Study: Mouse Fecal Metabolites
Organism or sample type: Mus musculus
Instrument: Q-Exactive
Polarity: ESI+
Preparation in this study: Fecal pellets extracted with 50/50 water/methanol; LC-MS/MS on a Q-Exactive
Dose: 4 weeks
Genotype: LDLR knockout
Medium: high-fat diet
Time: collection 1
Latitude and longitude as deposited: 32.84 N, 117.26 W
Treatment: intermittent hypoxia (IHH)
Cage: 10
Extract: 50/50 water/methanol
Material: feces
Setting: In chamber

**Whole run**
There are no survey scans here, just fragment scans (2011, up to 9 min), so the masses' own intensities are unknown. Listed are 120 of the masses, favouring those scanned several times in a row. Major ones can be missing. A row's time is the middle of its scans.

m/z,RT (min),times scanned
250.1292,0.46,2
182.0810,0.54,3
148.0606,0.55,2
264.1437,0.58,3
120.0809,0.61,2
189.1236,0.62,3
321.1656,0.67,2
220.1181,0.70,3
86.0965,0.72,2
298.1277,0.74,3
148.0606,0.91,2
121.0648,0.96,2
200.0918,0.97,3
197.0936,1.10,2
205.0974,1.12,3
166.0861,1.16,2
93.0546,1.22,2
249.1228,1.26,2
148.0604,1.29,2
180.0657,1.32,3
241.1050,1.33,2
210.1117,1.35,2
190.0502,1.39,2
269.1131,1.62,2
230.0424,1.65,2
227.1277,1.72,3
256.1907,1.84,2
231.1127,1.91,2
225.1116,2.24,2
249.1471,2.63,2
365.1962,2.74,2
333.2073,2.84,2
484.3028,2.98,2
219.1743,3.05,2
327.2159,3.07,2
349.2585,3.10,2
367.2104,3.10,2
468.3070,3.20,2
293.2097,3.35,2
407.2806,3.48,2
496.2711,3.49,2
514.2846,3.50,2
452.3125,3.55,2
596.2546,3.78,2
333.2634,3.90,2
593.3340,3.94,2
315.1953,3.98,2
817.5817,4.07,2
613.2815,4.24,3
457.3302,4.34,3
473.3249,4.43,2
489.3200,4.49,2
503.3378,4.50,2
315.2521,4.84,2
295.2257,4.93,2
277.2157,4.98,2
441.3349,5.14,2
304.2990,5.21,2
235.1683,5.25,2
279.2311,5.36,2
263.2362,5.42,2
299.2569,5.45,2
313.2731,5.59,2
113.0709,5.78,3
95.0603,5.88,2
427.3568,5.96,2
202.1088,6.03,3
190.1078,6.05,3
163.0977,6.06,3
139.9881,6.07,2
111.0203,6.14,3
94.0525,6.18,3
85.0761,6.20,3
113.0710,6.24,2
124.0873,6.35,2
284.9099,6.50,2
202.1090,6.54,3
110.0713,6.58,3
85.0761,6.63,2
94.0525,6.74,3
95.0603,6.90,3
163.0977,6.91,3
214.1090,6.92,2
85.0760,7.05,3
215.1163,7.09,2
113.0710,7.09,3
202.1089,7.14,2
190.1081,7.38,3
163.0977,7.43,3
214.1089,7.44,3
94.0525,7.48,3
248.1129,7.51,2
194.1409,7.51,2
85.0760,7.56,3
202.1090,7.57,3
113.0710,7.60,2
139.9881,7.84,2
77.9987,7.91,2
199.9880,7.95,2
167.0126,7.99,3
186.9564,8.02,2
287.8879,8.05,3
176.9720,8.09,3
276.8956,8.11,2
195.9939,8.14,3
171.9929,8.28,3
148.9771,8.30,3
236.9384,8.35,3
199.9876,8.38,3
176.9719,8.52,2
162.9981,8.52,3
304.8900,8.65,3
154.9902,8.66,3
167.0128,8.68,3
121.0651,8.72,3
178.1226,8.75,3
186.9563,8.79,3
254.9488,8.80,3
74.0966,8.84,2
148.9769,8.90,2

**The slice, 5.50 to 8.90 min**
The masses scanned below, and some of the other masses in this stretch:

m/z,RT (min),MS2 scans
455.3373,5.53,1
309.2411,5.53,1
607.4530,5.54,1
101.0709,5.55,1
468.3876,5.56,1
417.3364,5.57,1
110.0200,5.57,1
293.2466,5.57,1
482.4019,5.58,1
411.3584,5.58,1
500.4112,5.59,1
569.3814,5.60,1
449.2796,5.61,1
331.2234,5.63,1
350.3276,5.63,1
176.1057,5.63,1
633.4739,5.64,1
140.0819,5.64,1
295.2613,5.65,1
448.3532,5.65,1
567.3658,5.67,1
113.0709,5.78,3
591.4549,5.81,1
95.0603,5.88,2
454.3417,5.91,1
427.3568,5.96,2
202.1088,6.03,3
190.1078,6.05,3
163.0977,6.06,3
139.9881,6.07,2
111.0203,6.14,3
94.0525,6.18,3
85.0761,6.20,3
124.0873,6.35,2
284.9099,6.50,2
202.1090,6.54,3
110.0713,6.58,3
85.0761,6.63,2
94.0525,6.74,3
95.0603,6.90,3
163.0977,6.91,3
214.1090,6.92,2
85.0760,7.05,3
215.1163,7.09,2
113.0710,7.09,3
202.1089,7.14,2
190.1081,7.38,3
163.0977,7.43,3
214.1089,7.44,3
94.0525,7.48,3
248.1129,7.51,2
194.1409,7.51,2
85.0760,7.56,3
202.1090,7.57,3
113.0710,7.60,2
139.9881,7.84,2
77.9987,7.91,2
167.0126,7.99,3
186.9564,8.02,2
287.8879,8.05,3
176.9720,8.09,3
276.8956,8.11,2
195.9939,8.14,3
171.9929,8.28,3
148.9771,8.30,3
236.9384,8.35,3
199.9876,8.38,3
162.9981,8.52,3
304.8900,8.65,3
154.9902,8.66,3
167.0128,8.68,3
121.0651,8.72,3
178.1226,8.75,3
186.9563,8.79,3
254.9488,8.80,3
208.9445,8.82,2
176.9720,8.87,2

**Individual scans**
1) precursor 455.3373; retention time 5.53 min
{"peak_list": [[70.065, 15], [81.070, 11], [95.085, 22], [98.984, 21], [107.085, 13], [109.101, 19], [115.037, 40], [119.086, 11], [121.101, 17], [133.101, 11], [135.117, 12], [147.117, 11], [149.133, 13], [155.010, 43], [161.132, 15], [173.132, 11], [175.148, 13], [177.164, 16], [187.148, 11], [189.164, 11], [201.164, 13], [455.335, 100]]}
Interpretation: Small ions: 173.132 C13H17+, 161.132 C12H17+, 149.133 C11H17+, 147.117 C11H15+, 135.117 C10H15+, 133.101 C10H13+, 119.086 C9H11+, 109.101 C8H13+, 107.085 C8H11+, 95.085 C7H11+, 81.070 C6H9+, 70.065 C4H8N+. Often a marker: 70.065 (proline immonium); isomers are possible.

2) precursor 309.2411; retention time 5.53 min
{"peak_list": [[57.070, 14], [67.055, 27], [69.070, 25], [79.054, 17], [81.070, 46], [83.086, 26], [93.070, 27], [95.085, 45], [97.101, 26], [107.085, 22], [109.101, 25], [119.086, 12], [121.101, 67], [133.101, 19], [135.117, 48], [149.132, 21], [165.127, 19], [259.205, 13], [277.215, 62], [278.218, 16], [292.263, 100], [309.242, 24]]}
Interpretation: The ion is C19H33O3+. Likely class: Fatty Acyls.
Peak formulas, by exact mass: 57.070 C4H9+; 67.055 C5H7+; 69.070 C5H9+; 79.054 C6H7+; 81.070 C6H9+; 83.086 C6H11+; 93.070 C7H9+; 95.085 C7H11+; 97.101 C7H13+; 107.085 C8H11+; 109.101 C8H13+; 119.086 C9H11+; 133.101 C10H13+; 135.117 C10H15+; 149.132 C11H17+; 165.127 C11H17O+; 259.205 C18H27O+; 277.215 C18H29O2+; 309.242 C19H33O3+ (precursor)

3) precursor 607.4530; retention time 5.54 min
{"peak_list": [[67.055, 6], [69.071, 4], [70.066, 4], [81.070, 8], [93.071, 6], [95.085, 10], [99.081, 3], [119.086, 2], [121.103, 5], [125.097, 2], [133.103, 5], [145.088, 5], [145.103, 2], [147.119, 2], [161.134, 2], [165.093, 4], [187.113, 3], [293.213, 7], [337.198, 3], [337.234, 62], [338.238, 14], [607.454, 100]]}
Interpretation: Best ion formula, uncertain: C34H64NaO7+.
Peak formulas, by exact mass: 67.055 C5H7+; 69.071 C5H9+; 81.070 C6H9+; 93.071 C7H9+; 95.085 C7H11+; 99.081 C6H11O+; 187.113 C13H15O+; 293.213 C18H29O3+; 337.198 C17H30NaO5+; 337.234 C18H34NaO4+; 607.454 C34H64NaO7+ (precursor)

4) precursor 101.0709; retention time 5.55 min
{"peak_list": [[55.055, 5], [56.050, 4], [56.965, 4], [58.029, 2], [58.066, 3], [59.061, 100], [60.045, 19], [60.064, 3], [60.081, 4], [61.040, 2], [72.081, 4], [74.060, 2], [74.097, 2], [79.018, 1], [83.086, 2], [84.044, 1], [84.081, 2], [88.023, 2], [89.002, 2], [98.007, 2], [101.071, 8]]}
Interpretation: C4H9N2O+; most likely C4H8N2O as [M+H]+. No structure assigned.
Candidates for C4H8N2O [M+H]+, with the chance of each: N-(1-aminoethenyl)acetamide, C=C(N)NC(C)=O (0.19); N-(methyliminomethyl)acetamide, CN=CNC(C)=O (0.07); something else (0.74)
Peak formulas, by exact mass: 56.050 C3H6N+; 59.061 C2H7N2+; 60.045 C2H6NO+; 101.071 C4H9N2O+ (precursor)

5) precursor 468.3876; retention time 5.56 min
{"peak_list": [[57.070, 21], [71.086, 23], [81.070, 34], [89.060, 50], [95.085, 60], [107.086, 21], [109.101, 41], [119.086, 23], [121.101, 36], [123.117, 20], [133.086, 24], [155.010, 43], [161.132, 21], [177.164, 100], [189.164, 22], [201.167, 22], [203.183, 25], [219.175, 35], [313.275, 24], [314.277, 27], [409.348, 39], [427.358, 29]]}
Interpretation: Tentatively Hexaethylene glycol monododecyl ether, CCCCCCCCCCCCOCCOCCOCCOCCOCCOCCO or a related isomer (C24H50O7, [M+NH4]+). Likely class: Organooxygen compounds. This scan alone may not settle the call.
Peak formulas, by exact mass: 57.070 C4H9+; 71.086 C5H11+; 81.070 C6H9+; 95.085 C7H11+; 107.086 C8H11+; 109.101 C8H13+; 119.086 C9H11+; 123.117 C9H15+; 161.132 C12H17+; 177.164 C13H21+; 189.164 C14H21+; 219.175 C15H23O+

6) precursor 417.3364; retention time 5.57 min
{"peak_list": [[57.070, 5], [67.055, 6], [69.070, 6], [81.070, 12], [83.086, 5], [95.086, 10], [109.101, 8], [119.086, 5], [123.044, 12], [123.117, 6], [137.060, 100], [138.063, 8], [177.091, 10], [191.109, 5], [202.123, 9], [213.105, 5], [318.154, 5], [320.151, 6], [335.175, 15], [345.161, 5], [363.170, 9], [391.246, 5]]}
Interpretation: Best ion formula, uncertain: C27H45O3+.
Candidates for C27H44O3 [M+H]+, with the chance of each: Secalciferol, C=C1CCC(O)CC1=CC=C1CCCC2(C)C1CCC2C(C)CCC(O)C(C)(C)O (0.10); something else (0.90)
Peak formulas, by exact mass: 57.070 C4H9+; 67.055 C5H7+; 69.070 C5H9+; 81.070 C6H9+; 83.086 C6H11+; 95.086 C7H11+; 109.101 C8H13+; 119.086 C9H11+; 123.044 C7H7O2+; 123.117 C9H15+; 137.060 C8H9O2+; 177.091 C11H13O2+

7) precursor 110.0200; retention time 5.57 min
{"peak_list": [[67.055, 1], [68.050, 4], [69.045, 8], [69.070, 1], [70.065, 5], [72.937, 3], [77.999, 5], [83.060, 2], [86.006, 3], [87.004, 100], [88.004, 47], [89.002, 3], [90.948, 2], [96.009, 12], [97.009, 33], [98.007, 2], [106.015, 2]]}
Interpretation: Likely inorganic or metal-containing ion.

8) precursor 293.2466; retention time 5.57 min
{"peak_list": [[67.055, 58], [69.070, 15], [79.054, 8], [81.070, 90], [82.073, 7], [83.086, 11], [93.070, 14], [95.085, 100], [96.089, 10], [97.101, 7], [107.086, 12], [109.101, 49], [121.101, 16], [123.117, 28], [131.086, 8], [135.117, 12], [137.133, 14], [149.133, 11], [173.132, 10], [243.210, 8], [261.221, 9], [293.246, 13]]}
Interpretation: A weak lead: FA 18:3 methyl ester, C19H32O2, [M+H]+. This scan alone may not settle the call.
Peak formulas, by exact mass: 67.055 C5H7+; 69.070 C5H9+; 79.054 C6H7+; 81.070 C6H9+; 83.086 C6H11+; 93.070 C7H9+; 95.085 C7H11+; 97.101 C7H13+; 107.086 C8H11+; 109.101 C8H13+; 123.117 C9H15+; 131.086 C10H11+; 135.117 C10H15+; 137.133 C10H17+; 149.133 C11H17+; 243.210 C18H27+; 261.221 C18H29O+; 293.246 C19H33O2+ (precursor)

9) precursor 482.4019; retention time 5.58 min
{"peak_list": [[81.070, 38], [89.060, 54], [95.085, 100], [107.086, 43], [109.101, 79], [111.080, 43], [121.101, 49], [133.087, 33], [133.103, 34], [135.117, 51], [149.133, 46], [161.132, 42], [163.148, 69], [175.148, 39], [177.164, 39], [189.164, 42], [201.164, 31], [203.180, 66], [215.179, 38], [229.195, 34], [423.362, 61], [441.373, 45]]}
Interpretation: The ion is C25H56NO7+. This scan alone may not settle the call.
Peak formulas, by exact mass: 81.070 C6H9+; 95.085 C7H11+; 107.086 C8H11+; 109.101 C8H13+; 111.080 C7H11O+; 135.117 C10H15+; 149.133 C11H17+; 161.132 C12H17+; 163.148 C12H19+; 175.148 C13H19+; 177.164 C13H21+; 189.164 C14H21+; 201.164 C15H21+; 203.180 C15H23+; 215.179 C16H23+; 229.195 C17H25+

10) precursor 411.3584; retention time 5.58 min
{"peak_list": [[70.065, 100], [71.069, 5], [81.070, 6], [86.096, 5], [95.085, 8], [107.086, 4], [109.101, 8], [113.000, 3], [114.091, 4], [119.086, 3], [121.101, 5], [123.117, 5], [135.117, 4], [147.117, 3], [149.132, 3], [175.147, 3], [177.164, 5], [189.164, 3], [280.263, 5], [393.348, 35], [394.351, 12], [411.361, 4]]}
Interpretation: C24H47N2O3+ fits the precursor's mass; [M+H]+ of C24H46N2O3. Structure not assigned.
Peak formulas, by exact mass: 70.065 C4H8N+; 81.070 C6H9+; 86.096 C5H12N+; 95.085 C7H11+; 109.101 C8H13+; 123.117 C9H15+; 135.117 C10H15+; 177.164 C13H21+; 280.263 C18H34NO+; 393.348 C24H45N2O2+; 411.361 C24H47N2O3+ (precursor)

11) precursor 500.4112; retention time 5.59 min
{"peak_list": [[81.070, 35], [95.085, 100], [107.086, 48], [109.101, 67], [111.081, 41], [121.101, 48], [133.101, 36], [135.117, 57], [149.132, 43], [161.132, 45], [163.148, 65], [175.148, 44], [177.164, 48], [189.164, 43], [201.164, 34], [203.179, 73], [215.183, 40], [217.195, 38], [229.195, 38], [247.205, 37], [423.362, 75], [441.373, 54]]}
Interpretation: Best ion formula, uncertain: C32H54NO3+.
Peak formulas, by exact mass: 81.070 C6H9+; 95.085 C7H11+; 107.086 C8H11+; 109.101 C8H13+; 111.081 C7H11O+; 133.101 C10H13+; 135.117 C10H15+; 149.132 C11H17+; 161.132 C12H17+; 163.148 C12H19+; 175.148 C13H19+; 177.164 C13H21+; 189.164 C14H21+; 201.164 C15H21+; 203.179 C15H23+; 217.195 C16H25+; 229.195 C17H25+; 247.205 C17H27O+; 423.362 C30H47O+; 441.373 C30H49O2+

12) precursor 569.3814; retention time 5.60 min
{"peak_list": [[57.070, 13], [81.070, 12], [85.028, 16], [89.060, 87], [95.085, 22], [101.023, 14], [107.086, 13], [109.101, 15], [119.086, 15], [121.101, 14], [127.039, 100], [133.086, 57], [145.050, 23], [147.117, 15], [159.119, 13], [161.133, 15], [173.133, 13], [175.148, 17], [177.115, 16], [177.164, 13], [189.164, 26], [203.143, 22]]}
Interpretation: Best ion formula, uncertain: C35H53O6+.
Peak formulas, by exact mass: 57.070 C4H9+; 81.070 C6H9+; 85.028 C4H5O2+; 95.085 C7H11+; 101.023 C4H5O3+; 107.086 C8H11+; 109.101 C8H13+; 119.086 C9H11+; 127.039 C6H7O3+; 145.050 C6H9O4+; 147.117 C11H15+; 161.133 C12H17+; 173.133 C13H17+; 175.148 C13H19+; 177.164 C13H21+; 189.164 C14H21+; 203.143 C14H19O+

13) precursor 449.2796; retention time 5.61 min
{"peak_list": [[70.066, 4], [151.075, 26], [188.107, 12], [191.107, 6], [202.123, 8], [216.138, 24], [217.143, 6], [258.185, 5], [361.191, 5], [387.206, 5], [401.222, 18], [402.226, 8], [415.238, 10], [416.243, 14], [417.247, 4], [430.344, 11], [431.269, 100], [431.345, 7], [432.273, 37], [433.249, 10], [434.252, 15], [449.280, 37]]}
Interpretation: Best ion formula, uncertain: C28H37N2O3+.
Peak formulas, by exact mass: 70.066 C4H8N+; 151.075 C9H11O2+; 188.107 C12H14NO+; 191.107 C12H15O2+; 202.123 C13H16NO+; 216.138 C14H18NO+; 258.185 C17H24NO+; 361.191 C23H25N2O2+; 387.206 C25H27N2O2+; 401.222 C26H29N2O2+; 415.238 C27H31N2O2+; 431.269 C28H35N2O2+; 433.249 C27H33N2O3+; 449.280 C28H37N2O3+ (precursor)

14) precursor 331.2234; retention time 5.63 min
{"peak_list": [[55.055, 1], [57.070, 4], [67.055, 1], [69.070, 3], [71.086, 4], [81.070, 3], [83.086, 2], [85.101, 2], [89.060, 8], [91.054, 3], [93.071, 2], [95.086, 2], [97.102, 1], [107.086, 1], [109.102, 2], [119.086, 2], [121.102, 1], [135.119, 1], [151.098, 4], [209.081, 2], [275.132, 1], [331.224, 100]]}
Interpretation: Best ion formula, uncertain: C21H31O3+.
Peak formulas, by exact mass: 55.055 C4H7+; 57.070 C4H9+; 67.055 C5H7+; 69.070 C5H9+; 71.086 C5H11+; 81.070 C6H9+; 83.086 C6H11+; 85.101 C6H13+; 91.054 C7H7+; 93.071 C7H9+; 95.086 C7H11+; 97.102 C7H13+; 107.086 C8H11+; 109.102 C8H13+; 119.086 C9H11+; 331.224 C21H31O3+ (precursor)

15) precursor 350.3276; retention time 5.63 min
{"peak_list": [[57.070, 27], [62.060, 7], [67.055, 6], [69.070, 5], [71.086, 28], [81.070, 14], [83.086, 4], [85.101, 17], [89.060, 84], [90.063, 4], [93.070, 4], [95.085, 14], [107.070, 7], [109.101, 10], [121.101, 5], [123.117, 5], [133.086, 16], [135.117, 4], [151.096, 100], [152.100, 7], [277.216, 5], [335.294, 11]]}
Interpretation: Tentatively 2-[2-(2-tridecoxyethoxy)ethoxy]ethanol, CCCCCCCCCCCCCOCCOCCOCCO or a related isomer (C19H40O4, [M+NH4]+).
Peak formulas, by exact mass: 57.070 C4H9+; 67.055 C5H7+; 69.070 C5H9+; 71.086 C5H11+; 81.070 C6H9+; 83.086 C6H11+; 85.101 C6H13+; 93.070 C7H9+; 95.085 C7H11+; 107.070 C4H11O3+; 109.101 C8H13+; 123.117 C9H15+; 135.117 C10H15+; 151.096 C6H15O4+

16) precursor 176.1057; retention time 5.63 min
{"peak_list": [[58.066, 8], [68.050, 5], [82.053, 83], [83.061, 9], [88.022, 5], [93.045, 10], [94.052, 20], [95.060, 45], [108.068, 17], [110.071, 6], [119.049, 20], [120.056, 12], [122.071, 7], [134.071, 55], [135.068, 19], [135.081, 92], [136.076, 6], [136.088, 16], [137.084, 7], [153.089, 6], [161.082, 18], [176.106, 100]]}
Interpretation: Best ion formula, uncertain: C11H14NO+. This ion alone may not settle the call.
Peak formulas, by exact mass: 58.066 C3H8N+; 68.050 C4H6N+; 119.049 C8H7O+; 135.081 C9H11O+; 136.076 C8H10NO+; 176.106 C11H14NO+ (precursor)

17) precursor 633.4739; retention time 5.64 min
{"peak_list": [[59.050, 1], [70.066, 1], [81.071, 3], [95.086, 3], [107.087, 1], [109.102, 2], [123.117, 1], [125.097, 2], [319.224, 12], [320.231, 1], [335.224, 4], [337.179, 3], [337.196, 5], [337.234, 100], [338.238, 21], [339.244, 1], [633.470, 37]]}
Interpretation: C36H66NaO7+; most likely C36H66O7 as [M+Na]+. No structure assigned.
Candidates for C36H66O7 [M+Na]+, with the chance of each: CCCCCC=CCC(O)C(O)CCCCCCCC(=O)OC(CCCCCCCC(=O)O)C(O)CC=CCCCCC (in silico) (0.06); CCCCCC=CCC(O)C(O)CCCCCCCC(=O)OC(CC=CCCCCC)C(O)CCCCCCCC(=O)O (in silico) (0.03); CCCCCCC(O)CC=CCCCCCCC(O)C(=O)OC(CCCCCCC=CCC(O)CCCCCC)C(=O)O (in silico) (0.03); something else (0.88)
Peak formulas, by exact mass: 319.224 C18H32NaO3+; 335.224 C20H31O4+; 337.234 C18H34NaO4+; 633.470 C36H66NaO7+ (precursor)

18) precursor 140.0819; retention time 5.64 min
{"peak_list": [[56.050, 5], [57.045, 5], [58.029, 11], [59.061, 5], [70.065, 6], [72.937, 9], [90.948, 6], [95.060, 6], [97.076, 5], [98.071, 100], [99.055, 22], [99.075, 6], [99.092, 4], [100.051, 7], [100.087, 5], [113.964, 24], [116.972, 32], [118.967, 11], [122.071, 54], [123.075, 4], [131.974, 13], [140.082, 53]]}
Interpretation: C6H10N3O+; most likely C6H9N3O as [M+H]+. No structure assigned.
Peak formulas, by exact mass: 56.050 C3H6N+; 57.045 C2H5N2+; 58.029 C2H4NO+; 59.061 C2H7N2+; 70.065 C4H8N+; 95.060 C5H7N2+; 97.076 C5H9N2+; 98.071 C4H8N3+; 99.055 C4H7N2O+; 100.051 C3H6N3O+; 122.071 C6H8N3+; 140.082 C6H10N3O+ (precursor)

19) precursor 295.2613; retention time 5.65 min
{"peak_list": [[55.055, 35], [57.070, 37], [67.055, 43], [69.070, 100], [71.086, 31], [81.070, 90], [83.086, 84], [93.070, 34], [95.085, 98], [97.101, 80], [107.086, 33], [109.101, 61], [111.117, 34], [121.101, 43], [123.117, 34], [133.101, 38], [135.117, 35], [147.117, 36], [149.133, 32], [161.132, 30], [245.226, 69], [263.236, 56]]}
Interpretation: A weak lead: FA 18:1;O methyl ester, C19H36O3, [M+H-H2O]+.
Peak formulas, by exact mass: 55.055 C4H7+; 57.070 C4H9+; 67.055 C5H7+; 69.070 C5H9+; 71.086 C5H11+; 81.070 C6H9+; 83.086 C6H11+; 93.070 C7H9+; 95.085 C7H11+; 97.101 C7H13+; 107.086 C8H11+; 109.101 C8H13+; 111.117 C8H15+; 123.117 C9H15+; 133.101 C10H13+; 135.117 C10H15+; 147.117 C11H15+; 149.133 C11H17+; 161.132 C12H17+; 245.226 C18H29+; 263.236 C18H31O+

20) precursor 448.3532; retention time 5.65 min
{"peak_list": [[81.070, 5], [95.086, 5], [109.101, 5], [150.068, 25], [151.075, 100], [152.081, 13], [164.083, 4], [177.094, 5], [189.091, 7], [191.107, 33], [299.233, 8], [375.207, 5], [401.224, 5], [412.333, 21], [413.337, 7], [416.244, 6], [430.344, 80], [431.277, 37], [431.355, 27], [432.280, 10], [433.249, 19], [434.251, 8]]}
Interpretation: Best ion formula, uncertain: C28H47O4+. What was isolated is the M+1 isotope of that ion.

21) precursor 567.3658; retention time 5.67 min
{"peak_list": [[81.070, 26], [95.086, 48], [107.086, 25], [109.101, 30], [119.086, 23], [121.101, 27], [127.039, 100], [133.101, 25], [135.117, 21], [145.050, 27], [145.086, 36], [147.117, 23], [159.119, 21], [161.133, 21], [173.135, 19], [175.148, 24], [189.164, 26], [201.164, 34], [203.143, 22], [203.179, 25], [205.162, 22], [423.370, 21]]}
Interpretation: Tentative formulas, best first: C35H51O6+, score 0.33. Small ions: 161.133 C12H17+, 147.117 C11H15+, 135.117 C10H15+, 133.101 C10H13+, 119.086 C9H11+, 109.101 C8H13+, 107.086 C8H11+, 95.086 C7H11+, 81.070 C6H9+.

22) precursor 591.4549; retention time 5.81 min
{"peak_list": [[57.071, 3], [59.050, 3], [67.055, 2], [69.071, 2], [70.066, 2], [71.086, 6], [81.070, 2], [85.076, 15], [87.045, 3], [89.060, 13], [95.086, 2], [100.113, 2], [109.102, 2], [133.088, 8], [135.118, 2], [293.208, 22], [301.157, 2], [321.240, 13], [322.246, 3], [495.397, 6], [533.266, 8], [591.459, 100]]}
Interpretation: C34H64NaO6+; most likely C34H64O6 as [M+Na]+. No structure assigned. This ion alone may not settle the call.
Peak formulas, by exact mass: 57.071 C4H9+; 59.050 C3H7O+; 67.055 C5H7+; 69.071 C5H9+; 71.086 C5H11+; 81.070 C6H9+; 87.045 C4H7O2+; 95.086 C7H11+; 109.102 C8H13+; 135.118 C10H15+; 293.208 C16H30NaO3+; 321.240 C18H34NaO3+; 591.459 C34H64NaO6+ (precursor)

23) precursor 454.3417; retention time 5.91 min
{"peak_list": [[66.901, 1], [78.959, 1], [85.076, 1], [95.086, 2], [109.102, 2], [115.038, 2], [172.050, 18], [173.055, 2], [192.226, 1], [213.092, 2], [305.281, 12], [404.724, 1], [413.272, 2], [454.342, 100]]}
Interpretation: Tentative formulas, best first: C28H44N3O2+, score 0.32. Small ions: 109.102 C8H13+, 95.086 C7H11+, 85.076 C4H9N2+.

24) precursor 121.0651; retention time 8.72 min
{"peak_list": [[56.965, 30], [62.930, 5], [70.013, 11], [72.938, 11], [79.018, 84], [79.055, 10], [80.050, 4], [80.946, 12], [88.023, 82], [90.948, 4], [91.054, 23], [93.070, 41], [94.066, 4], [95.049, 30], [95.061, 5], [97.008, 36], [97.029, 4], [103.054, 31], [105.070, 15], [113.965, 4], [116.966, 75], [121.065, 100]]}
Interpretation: The ion is C8H9O+.

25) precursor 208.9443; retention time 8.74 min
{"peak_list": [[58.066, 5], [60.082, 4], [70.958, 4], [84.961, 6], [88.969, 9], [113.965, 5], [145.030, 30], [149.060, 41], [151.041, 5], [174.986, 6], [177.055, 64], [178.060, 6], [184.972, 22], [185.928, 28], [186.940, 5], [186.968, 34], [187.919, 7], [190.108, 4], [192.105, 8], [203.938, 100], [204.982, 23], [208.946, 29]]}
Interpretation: Reads as iron adduct ion (FeC3H7NO4S+).

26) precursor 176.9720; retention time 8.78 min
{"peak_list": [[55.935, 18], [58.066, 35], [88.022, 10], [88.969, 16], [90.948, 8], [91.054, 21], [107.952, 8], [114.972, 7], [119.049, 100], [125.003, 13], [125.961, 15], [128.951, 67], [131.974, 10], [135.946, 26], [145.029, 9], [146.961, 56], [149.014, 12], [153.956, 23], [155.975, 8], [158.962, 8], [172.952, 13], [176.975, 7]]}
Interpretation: Likely inorganic or metal-containing ion.

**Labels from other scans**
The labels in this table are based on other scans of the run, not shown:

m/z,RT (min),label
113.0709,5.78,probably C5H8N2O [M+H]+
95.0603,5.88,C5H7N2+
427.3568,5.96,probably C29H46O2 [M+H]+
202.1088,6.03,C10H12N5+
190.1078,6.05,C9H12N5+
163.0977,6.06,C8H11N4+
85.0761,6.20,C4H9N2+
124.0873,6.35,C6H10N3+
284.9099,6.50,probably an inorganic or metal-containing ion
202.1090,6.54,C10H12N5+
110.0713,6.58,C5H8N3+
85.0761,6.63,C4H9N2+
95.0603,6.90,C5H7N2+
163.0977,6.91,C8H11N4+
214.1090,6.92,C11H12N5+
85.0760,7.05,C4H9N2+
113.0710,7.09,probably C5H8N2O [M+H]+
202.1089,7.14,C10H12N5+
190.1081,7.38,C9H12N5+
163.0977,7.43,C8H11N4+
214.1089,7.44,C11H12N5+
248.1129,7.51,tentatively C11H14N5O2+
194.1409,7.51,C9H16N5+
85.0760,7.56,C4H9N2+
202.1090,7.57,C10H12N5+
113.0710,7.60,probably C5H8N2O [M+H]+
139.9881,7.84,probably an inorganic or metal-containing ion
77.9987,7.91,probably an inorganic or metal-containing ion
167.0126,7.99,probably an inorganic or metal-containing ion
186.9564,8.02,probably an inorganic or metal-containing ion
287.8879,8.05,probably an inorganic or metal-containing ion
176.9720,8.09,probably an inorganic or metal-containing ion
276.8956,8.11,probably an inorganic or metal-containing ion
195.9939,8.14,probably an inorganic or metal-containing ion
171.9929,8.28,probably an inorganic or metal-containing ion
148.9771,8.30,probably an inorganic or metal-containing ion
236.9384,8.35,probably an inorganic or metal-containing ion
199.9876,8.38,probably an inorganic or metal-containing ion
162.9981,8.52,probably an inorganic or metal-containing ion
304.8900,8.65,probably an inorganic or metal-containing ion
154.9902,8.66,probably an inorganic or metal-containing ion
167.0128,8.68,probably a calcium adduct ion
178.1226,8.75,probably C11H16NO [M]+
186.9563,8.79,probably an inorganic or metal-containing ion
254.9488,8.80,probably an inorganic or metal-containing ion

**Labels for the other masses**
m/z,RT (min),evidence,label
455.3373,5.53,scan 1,not assigned
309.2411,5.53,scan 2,C19H33O3+
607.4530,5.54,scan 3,tentatively C34H64NaO7+
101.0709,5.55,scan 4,probably C4H8N2O [M+H]+
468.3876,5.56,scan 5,"tentatively Hexaethylene glycol monododecyl ether or an isomer, C24H50O7 [M+NH4]+, usually a lab contaminant"
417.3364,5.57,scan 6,tentatively C27H45O3+
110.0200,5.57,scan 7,probably an inorganic or metal-containing ion
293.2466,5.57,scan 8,"tentatively FA 18:3 methyl ester, C19H32O2 [M+H]+"
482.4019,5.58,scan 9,probably C25H56NO7+
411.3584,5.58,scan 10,probably C24H46N2O3 [M+H]+
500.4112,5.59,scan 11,tentatively C32H54NO3+
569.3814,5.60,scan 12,tentatively C35H53O6+
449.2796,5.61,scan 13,tentatively C28H37N2O3+
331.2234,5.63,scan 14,tentatively C21H31O3+
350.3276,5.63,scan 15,"tentatively 2-[2-(2-tridecoxyethoxy)ethoxy]ethanol or an isomer, C19H40O4 [M+NH4]+, usually a lab contaminant"
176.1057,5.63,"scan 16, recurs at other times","tentatively C11H14NO+ (perhaps background, or a peak's tail)"
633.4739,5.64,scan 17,probably C36H66O7 [M+Na]+
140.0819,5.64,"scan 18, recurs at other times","probably C6H9N3O [M+H]+ (perhaps background, or a peak's tail)"
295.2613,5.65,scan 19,"tentatively FA 18:1;O methyl ester, C19H36O3 [M+H-H2O]+"
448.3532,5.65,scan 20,perhaps an isotope peak of C28H47O4+
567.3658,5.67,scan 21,not assigned
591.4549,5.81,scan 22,probably C34H64O6 [M+Na]+
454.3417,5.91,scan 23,not assigned
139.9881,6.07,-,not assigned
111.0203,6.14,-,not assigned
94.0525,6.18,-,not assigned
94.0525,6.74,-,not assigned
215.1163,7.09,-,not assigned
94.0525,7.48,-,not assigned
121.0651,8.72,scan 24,probably C8H9O+
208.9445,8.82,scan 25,probably an iron adduct ion
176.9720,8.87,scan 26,probably an inorganic or metal-containing ion